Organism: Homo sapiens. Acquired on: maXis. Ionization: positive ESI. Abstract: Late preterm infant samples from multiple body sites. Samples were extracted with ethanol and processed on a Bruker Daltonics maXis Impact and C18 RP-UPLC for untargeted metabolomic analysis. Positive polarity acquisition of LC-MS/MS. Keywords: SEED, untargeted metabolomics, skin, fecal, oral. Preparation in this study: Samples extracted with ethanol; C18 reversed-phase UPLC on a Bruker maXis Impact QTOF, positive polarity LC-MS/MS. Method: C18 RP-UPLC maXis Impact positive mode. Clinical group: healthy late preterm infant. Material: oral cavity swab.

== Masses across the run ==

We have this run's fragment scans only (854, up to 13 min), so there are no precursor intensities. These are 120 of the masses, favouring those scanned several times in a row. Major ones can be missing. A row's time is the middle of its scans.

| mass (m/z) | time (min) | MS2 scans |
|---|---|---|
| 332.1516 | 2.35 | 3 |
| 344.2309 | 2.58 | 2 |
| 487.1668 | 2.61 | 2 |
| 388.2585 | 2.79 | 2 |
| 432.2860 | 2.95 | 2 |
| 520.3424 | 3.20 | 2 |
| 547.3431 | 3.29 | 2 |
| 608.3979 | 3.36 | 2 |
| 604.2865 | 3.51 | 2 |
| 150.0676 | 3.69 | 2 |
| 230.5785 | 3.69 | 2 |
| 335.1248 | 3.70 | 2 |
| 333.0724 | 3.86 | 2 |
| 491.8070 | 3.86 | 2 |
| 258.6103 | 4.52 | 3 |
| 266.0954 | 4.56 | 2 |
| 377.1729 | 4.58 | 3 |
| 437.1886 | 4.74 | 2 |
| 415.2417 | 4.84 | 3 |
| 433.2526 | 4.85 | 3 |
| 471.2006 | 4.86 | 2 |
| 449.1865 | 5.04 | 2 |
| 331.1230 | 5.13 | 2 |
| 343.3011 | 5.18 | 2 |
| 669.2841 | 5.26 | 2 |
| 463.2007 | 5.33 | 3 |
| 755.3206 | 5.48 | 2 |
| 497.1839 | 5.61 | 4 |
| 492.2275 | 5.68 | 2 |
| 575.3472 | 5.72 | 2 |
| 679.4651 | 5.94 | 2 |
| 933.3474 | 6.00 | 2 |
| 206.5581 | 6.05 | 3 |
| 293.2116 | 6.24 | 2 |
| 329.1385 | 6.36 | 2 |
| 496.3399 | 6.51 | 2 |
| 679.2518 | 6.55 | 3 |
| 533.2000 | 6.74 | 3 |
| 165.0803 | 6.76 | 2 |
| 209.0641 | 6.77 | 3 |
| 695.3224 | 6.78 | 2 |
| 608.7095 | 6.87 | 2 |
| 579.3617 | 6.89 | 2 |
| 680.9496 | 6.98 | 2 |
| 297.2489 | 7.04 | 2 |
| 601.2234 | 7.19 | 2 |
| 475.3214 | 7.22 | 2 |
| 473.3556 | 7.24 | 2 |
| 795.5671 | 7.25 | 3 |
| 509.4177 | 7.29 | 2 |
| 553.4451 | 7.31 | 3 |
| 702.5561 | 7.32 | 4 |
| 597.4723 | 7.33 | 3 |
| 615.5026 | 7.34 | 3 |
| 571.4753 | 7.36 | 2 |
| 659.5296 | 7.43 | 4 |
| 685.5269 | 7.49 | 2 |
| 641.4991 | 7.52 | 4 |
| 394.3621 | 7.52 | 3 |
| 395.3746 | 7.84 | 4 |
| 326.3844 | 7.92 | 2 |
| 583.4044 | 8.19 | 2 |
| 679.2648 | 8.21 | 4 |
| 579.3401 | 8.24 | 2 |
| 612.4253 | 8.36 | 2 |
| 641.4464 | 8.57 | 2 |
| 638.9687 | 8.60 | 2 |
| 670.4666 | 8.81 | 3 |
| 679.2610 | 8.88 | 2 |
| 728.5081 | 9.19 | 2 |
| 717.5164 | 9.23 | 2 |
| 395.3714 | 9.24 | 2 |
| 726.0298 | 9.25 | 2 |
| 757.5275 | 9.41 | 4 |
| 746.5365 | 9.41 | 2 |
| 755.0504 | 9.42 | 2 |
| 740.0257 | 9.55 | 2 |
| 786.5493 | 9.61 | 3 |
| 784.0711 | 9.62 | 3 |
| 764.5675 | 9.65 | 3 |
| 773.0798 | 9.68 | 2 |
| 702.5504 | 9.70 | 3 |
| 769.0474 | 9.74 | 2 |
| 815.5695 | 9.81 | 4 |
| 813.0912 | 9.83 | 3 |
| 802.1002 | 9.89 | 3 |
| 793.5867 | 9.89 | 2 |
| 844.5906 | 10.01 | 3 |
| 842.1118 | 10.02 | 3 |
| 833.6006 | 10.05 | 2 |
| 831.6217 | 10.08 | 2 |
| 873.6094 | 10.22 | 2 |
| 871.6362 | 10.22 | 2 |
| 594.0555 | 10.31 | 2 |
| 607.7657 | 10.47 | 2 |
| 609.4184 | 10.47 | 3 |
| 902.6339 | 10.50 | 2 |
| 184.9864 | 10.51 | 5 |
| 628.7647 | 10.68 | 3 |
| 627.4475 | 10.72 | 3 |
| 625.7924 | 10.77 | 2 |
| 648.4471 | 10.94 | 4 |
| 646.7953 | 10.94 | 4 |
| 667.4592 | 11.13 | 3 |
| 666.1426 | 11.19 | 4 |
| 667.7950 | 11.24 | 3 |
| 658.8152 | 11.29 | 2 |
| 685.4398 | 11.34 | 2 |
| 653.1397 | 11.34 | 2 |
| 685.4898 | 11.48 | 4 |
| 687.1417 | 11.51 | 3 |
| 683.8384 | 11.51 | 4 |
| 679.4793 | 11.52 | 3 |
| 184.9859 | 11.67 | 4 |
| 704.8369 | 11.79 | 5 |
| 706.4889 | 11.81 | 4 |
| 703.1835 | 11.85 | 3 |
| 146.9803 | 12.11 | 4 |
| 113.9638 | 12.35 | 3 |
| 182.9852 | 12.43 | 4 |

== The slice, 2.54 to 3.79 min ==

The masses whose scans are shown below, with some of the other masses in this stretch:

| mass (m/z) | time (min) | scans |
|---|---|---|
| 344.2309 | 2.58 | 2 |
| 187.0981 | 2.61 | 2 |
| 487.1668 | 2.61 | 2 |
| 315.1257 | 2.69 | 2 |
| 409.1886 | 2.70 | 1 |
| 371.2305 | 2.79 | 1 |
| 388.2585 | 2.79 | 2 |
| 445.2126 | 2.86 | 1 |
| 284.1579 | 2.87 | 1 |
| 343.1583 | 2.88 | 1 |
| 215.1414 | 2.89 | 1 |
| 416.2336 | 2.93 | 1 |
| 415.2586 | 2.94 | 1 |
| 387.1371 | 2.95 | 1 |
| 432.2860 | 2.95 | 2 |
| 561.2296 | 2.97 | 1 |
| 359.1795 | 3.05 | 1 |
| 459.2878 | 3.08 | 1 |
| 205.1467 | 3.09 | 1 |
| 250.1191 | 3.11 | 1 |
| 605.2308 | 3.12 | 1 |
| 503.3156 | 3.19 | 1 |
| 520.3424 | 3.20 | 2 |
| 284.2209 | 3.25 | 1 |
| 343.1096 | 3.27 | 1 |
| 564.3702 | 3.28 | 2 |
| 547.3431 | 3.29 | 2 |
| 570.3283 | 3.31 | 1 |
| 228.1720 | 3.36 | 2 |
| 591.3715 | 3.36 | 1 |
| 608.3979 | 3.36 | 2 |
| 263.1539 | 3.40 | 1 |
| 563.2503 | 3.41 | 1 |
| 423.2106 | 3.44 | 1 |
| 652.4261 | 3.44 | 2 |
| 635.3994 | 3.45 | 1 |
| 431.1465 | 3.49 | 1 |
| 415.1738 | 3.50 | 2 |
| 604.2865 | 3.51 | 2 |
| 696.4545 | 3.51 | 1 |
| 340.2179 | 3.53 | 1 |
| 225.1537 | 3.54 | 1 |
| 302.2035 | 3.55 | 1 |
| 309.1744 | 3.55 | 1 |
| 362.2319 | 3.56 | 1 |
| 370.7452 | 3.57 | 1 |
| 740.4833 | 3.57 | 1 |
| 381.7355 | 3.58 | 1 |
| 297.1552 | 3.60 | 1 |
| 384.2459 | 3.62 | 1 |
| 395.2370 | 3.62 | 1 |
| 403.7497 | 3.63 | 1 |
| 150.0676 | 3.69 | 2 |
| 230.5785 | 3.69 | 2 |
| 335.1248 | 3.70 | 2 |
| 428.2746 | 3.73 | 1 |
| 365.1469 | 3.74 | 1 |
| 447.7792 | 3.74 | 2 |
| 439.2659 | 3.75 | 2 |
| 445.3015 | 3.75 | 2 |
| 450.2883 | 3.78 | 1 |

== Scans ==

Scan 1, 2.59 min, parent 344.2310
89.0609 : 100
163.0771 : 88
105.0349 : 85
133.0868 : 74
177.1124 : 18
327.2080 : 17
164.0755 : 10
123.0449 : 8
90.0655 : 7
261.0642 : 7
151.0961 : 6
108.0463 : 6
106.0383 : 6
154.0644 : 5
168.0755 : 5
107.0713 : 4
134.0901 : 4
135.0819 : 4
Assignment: Assigned product ions: 163.0771 C10H11O2+, 105.0349 C7H5O+, 89.0609 C4H9O2+. [M+NH4]+ of C14H30O8, probably heptaethylene glycol, OCCOCCOCCOCCOCCOCCOCCO. Class: Organooxygen compounds.
Structure candidates for C14H30O8 [M+NH4]+, most likely first:
  heptaethylene glycol, OCCOCCOCCOCCOCCOCCOCCO 0.88
  other 0.12

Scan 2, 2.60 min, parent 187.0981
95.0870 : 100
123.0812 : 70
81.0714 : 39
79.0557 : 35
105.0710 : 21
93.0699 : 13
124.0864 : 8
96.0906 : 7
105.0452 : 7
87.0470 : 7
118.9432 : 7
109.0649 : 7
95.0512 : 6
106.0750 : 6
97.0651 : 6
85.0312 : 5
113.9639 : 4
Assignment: Precursor loses CH2O2 + H2O to 123.0812. Likely formula C9H14O4 ([M+H]+, ion C9H15O4+). This scan alone may not settle the call.

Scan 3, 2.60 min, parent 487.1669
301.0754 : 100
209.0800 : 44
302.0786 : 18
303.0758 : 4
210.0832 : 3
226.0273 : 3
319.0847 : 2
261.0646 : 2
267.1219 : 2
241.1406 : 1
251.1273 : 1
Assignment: Ion formula probably C23H27N4O6S+. Another ion of the same compound would help confirm this.

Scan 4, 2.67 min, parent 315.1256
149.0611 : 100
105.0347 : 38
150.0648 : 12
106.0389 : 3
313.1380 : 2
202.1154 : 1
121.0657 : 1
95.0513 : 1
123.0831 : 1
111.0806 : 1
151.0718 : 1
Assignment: Fragment formulas: 149.0611 C9H9O2+, 105.0347 C7H5O+. Likely Diethylene glycol dibenzoate, O=C(OCCOCCOC(=O)c1ccccc1)c1ccccc1 or a close isomer (C18H18O5, [M+H]+).
Structure candidates for C18H18O5 [M+H]+, most likely first:
  Diethylene glycol dibenzoate, O=C(OCCOCCOC(=O)c1ccccc1)c1ccccc1 0.48
  other 0.52

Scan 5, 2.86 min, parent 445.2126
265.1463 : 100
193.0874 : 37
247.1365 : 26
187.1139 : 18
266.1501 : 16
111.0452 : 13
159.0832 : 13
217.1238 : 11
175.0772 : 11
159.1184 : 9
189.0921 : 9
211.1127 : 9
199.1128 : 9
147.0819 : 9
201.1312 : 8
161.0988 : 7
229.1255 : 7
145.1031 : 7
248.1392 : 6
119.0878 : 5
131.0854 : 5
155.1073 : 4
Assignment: Precursor loses C6H12O6 to 265.1463. Likely formula C21H32O10 ([M+H]+, ion C21H33O10+). This scan alone may not settle the call.

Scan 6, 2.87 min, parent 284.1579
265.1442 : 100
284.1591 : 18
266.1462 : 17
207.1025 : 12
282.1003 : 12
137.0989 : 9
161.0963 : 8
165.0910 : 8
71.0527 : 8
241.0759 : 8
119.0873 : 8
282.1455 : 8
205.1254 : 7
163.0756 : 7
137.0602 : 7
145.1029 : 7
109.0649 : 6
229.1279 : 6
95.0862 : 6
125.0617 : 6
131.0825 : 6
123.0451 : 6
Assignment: Ranked ion formulas (unconfirmed): C13H22N3O4+, score 0.44.

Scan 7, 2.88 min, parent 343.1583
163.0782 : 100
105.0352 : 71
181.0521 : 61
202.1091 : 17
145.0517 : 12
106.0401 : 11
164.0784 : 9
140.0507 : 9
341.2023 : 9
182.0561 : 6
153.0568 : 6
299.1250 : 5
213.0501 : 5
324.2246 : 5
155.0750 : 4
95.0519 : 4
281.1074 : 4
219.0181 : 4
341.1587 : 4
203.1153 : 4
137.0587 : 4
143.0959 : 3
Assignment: The ion is C20H23O5+. This scan alone may not settle the call. Much of the strong signal is not assigned to this ion.

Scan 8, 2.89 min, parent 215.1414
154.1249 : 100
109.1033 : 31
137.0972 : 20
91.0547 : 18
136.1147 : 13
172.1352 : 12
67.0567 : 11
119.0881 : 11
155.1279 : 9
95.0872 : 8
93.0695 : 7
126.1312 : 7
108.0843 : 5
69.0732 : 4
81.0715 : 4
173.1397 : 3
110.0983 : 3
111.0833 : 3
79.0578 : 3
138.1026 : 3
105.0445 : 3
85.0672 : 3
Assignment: Precursor loses HNCO to 172.1352. Peaks explained: 154.1249 C9H16NO+, 137.0972 C9H13O+, 109.1033 C8H13+, 91.0547 C7H7+. Ion formula probably C10H19N2O3+.
Structure candidates for C10H18N2O3 [M+H]+, most likely first:
  2-[1-[(carbamoylamino)methyl]cyclohexyl]acetic acid, NC(=O)NCC1(CC(=O)O)CCCCC1 0.23
  other 0.77

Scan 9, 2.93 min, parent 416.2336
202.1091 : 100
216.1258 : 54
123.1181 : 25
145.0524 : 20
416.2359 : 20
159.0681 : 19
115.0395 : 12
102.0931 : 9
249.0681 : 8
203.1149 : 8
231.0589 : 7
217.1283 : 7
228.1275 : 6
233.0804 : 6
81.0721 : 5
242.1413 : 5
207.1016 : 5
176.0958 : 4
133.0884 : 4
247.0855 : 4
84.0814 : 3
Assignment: Ion formula probably C20H34NO8+. This scan alone may not settle the call.

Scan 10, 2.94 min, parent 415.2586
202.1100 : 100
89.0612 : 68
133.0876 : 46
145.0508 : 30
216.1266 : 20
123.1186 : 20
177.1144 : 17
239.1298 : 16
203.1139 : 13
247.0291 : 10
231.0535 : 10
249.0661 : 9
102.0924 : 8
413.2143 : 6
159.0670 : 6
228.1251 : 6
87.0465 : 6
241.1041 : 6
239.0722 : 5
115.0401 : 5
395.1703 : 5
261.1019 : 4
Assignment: Fragment formulas: 145.0508 C6H9O4+, 133.0876 C6H13O3+, 123.1186 C9H15+, 89.0612 C4H9O2+. The ion is C18H39O10+. Class: Organooxygen compounds.

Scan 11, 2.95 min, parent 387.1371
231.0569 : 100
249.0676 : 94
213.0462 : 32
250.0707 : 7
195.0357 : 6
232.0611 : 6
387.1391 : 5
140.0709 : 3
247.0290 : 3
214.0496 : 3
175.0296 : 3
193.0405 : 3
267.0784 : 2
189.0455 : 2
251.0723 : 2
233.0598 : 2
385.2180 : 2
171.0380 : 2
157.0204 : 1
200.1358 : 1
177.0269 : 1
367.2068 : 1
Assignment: Likely metal adduct ion.

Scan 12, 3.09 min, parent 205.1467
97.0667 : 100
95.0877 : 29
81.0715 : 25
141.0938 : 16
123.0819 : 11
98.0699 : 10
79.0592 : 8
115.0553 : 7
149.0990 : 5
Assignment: Unassigned.

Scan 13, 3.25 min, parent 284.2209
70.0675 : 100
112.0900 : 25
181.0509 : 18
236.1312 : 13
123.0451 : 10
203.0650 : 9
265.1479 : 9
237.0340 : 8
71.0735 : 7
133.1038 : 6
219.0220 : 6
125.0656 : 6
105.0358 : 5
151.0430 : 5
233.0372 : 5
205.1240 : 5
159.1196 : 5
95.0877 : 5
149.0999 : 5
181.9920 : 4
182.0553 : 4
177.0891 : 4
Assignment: Ion formula probably C16H30NO3+. This scan alone may not settle the call. Much of the strong signal is not assigned to this ion.

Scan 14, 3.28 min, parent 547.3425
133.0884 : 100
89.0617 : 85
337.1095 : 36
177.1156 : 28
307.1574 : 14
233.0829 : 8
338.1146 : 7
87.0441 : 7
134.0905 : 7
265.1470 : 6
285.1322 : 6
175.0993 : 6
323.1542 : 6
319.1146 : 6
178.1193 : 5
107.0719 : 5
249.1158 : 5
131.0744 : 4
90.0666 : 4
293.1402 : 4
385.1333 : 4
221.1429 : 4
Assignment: Small ions: 89.0617 C4H9O2+, 87.0441 C4H7O2+.

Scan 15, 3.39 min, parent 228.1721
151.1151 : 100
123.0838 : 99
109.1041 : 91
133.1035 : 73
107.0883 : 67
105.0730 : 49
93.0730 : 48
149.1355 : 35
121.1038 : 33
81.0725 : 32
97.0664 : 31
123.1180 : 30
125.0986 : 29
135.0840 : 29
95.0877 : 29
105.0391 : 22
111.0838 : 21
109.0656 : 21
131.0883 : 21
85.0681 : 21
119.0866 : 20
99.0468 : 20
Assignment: Small ions: 123.1180 C9H15+.

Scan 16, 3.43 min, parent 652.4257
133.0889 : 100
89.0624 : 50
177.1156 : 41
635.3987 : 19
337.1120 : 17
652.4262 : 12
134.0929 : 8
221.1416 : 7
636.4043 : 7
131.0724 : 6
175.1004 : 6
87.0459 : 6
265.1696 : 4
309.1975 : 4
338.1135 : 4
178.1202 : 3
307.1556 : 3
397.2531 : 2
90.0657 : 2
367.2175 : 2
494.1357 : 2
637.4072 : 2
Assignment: Precursor loses NH3 to 635.3987. Small ions: 87.0459 C4H7O2+.

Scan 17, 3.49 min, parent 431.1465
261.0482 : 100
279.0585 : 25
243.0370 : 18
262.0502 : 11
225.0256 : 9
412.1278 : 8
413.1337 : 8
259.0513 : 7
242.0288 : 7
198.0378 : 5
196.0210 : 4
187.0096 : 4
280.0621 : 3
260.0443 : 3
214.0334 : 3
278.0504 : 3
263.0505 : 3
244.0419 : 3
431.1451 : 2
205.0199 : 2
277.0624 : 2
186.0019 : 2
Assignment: Likely metal adduct ion.

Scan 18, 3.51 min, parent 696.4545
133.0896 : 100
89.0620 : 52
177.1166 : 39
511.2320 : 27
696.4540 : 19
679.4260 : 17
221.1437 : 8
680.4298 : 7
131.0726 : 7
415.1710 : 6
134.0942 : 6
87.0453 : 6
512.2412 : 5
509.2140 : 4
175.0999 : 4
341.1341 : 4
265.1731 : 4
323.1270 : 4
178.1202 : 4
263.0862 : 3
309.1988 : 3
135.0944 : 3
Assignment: Precursor loses NH3 to 679.4260. Small ions: 87.0453 C4H7O2+.

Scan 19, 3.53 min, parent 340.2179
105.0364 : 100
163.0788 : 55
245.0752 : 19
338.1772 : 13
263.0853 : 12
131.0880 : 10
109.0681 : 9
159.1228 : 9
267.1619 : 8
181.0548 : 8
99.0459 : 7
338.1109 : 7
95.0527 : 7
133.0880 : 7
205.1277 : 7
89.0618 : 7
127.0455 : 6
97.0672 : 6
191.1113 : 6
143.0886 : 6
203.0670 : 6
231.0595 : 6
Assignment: Small ions: 99.0459 C5H7O2+, 89.0618 C4H9O2+.

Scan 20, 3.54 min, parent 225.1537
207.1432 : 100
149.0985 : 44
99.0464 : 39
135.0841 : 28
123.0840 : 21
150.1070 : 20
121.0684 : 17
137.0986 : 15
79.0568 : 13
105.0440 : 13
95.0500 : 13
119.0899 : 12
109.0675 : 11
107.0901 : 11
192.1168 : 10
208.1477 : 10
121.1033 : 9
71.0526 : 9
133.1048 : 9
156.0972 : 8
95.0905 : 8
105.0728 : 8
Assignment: Precursor loses H2O to 207.1432.

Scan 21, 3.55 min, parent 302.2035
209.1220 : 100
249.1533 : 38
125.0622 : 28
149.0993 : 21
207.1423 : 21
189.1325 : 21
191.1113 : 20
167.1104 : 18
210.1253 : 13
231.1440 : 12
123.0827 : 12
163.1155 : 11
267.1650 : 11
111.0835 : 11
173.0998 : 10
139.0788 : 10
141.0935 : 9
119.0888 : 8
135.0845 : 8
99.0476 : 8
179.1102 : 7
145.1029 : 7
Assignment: Precursor loses H2O + NH3 to 267.1650.

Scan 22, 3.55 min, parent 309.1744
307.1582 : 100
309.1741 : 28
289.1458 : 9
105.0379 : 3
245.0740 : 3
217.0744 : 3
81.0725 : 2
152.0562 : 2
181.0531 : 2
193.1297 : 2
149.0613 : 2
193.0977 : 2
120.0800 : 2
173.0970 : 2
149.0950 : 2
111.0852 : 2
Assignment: Ranked ion formulas (unconfirmed): C14H29O5S+, score 0.18; C15H25N4OS+, score 0.09.

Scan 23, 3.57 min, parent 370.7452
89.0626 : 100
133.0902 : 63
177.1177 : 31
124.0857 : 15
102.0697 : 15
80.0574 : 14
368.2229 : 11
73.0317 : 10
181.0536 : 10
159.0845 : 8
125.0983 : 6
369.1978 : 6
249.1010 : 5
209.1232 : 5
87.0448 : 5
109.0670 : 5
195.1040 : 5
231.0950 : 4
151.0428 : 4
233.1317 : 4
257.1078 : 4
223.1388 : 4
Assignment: Small ions: 125.0983 C8H13O+, 87.0448 C4H7O2+.

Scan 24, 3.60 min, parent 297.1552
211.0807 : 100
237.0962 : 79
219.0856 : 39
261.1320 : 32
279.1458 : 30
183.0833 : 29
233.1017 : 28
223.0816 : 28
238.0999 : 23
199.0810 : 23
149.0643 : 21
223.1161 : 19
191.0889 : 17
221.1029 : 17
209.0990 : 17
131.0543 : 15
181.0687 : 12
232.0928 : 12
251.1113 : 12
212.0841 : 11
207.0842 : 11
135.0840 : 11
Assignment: Likely metal adduct ion.

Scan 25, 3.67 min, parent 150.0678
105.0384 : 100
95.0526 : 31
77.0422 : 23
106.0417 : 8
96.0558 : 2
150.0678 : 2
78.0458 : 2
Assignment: Ion formula probably C7H8N3O+. This scan alone may not settle the call. Much of the strong signal is not assigned to this ion.

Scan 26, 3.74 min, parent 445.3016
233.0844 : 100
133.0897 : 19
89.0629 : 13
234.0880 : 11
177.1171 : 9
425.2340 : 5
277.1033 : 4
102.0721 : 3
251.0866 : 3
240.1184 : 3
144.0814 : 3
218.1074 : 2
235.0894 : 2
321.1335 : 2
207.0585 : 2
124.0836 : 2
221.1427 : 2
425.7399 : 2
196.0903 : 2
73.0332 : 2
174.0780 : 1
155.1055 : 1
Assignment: Ion formula probably C21H41N4O6+. This scan alone may not settle the call.

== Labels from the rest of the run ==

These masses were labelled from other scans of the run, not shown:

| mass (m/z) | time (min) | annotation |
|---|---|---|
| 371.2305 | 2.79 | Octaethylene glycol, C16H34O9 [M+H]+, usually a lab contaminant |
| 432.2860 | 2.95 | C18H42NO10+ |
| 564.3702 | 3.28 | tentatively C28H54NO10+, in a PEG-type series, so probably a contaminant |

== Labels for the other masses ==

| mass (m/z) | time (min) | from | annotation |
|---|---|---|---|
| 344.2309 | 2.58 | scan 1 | likely heptaethylene glycol, C14H30O8 [M+NH4]+, usually a lab contaminant |
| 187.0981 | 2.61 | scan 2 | probably C9H14O4 [M+H]+ |
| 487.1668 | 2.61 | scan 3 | tentatively C23H27N4O6S+ |
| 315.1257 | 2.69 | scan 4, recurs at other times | likely Diethylene glycol dibenzoate or an isomer, C18H18O5 [M+H]+, usually a lab contaminant (perhaps background, or a peak's tail) |
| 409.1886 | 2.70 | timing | probably [M+K]+ of the molecule that gives 371.2305 (Octaethylene glycol), usually a lab contaminant |
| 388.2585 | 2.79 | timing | probably [M+NH4]+ of the molecule that gives 371.2305 (Octaethylene glycol), usually a lab contaminant |
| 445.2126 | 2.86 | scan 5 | probably C21H32O10 [M+H]+ |
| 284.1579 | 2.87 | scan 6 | unlabelled |
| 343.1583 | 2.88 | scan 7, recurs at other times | probably C20H23O5+ (the spectrum may be mixed) (perhaps background, or a peak's tail) |
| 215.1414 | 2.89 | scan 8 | tentatively C10H19N2O3+ |
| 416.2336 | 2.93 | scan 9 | tentatively C20H34NO8+ |
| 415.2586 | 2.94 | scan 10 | C18H39O10+, in a PEG-type series, so probably a contaminant |
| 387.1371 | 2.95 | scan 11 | probably a metal adduct ion |
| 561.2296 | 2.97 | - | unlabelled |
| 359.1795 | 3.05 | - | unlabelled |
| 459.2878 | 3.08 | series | likely a PEG-type polymer or detergent, one of a series 44.026 Da apart in neutral mass |
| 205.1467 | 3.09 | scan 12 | unlabelled |
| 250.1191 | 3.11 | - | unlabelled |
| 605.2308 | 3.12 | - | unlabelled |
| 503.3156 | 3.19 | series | likely a PEG-type polymer or detergent, one of a series 44.026 Da apart in neutral mass |
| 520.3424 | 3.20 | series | likely a PEG-type polymer or detergent, one of a series 44.026 Da apart in neutral mass |
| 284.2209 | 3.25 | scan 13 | tentatively C16H30NO3+ (the spectrum may be mixed) |
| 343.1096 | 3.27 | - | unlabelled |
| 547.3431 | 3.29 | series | likely a PEG-type polymer or detergent, one of a series 44.026 Da apart in neutral mass |
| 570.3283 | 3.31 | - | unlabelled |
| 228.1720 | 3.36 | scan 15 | unlabelled |
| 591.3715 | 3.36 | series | likely a PEG-type polymer or detergent, one of a series 44.026 Da apart in neutral mass |
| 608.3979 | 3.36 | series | likely a PEG-type polymer or detergent, one of a series 44.026 Da apart in neutral mass |
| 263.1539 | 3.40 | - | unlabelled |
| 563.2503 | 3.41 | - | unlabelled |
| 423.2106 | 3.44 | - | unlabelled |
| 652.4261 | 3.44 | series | likely a PEG-type polymer or detergent, one of a series 44.026 Da apart in neutral mass |
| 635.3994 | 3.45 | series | likely a PEG-type polymer or detergent, one of a series 44.026 Da apart in neutral mass |
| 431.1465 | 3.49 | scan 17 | probably a metal adduct ion |
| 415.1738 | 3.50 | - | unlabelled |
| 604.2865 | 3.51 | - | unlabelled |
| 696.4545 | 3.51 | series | likely a PEG-type polymer or detergent, one of a series 44.026 Da apart in neutral mass |
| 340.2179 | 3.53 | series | likely a PEG-type polymer or detergent, one of a series 44.026 Da apart in neutral mass |
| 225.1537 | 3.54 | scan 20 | unlabelled |
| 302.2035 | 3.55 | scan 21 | unlabelled |
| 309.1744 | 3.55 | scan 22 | unlabelled |
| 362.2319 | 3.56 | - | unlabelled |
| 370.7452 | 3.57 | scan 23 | unlabelled |
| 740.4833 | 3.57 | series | likely a PEG-type polymer or detergent, one of a series 44.026 Da apart in neutral mass |
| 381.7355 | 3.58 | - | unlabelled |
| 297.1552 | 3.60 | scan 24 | probably a metal adduct ion |
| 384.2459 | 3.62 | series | likely a PEG-type polymer or detergent, one of a series 44.026 Da apart in neutral mass |
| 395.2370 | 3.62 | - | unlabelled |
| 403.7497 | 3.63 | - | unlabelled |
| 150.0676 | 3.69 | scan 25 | tentatively C7H8N3O+ (the spectrum may be mixed) |
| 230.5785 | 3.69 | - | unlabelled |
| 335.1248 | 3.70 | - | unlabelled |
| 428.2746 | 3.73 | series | likely a PEG-type polymer or detergent, one of a series 44.026 Da apart in neutral mass |
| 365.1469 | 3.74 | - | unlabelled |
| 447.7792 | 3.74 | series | likely a PEG-type polymer or detergent, one of a series 44.026 Da apart in neutral mass |
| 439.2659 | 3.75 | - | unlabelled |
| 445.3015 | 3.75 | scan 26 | tentatively C21H41N4O6+ |
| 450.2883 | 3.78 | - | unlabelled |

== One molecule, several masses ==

- At 2.79 min, 3 masses probably come from one molecule, Octaethylene glycol (C16H34O9), usually a lab contaminant: 371.2305 [M+H]+, 388.2585 [M+NH4]+ and 409.1886 [M+K]+.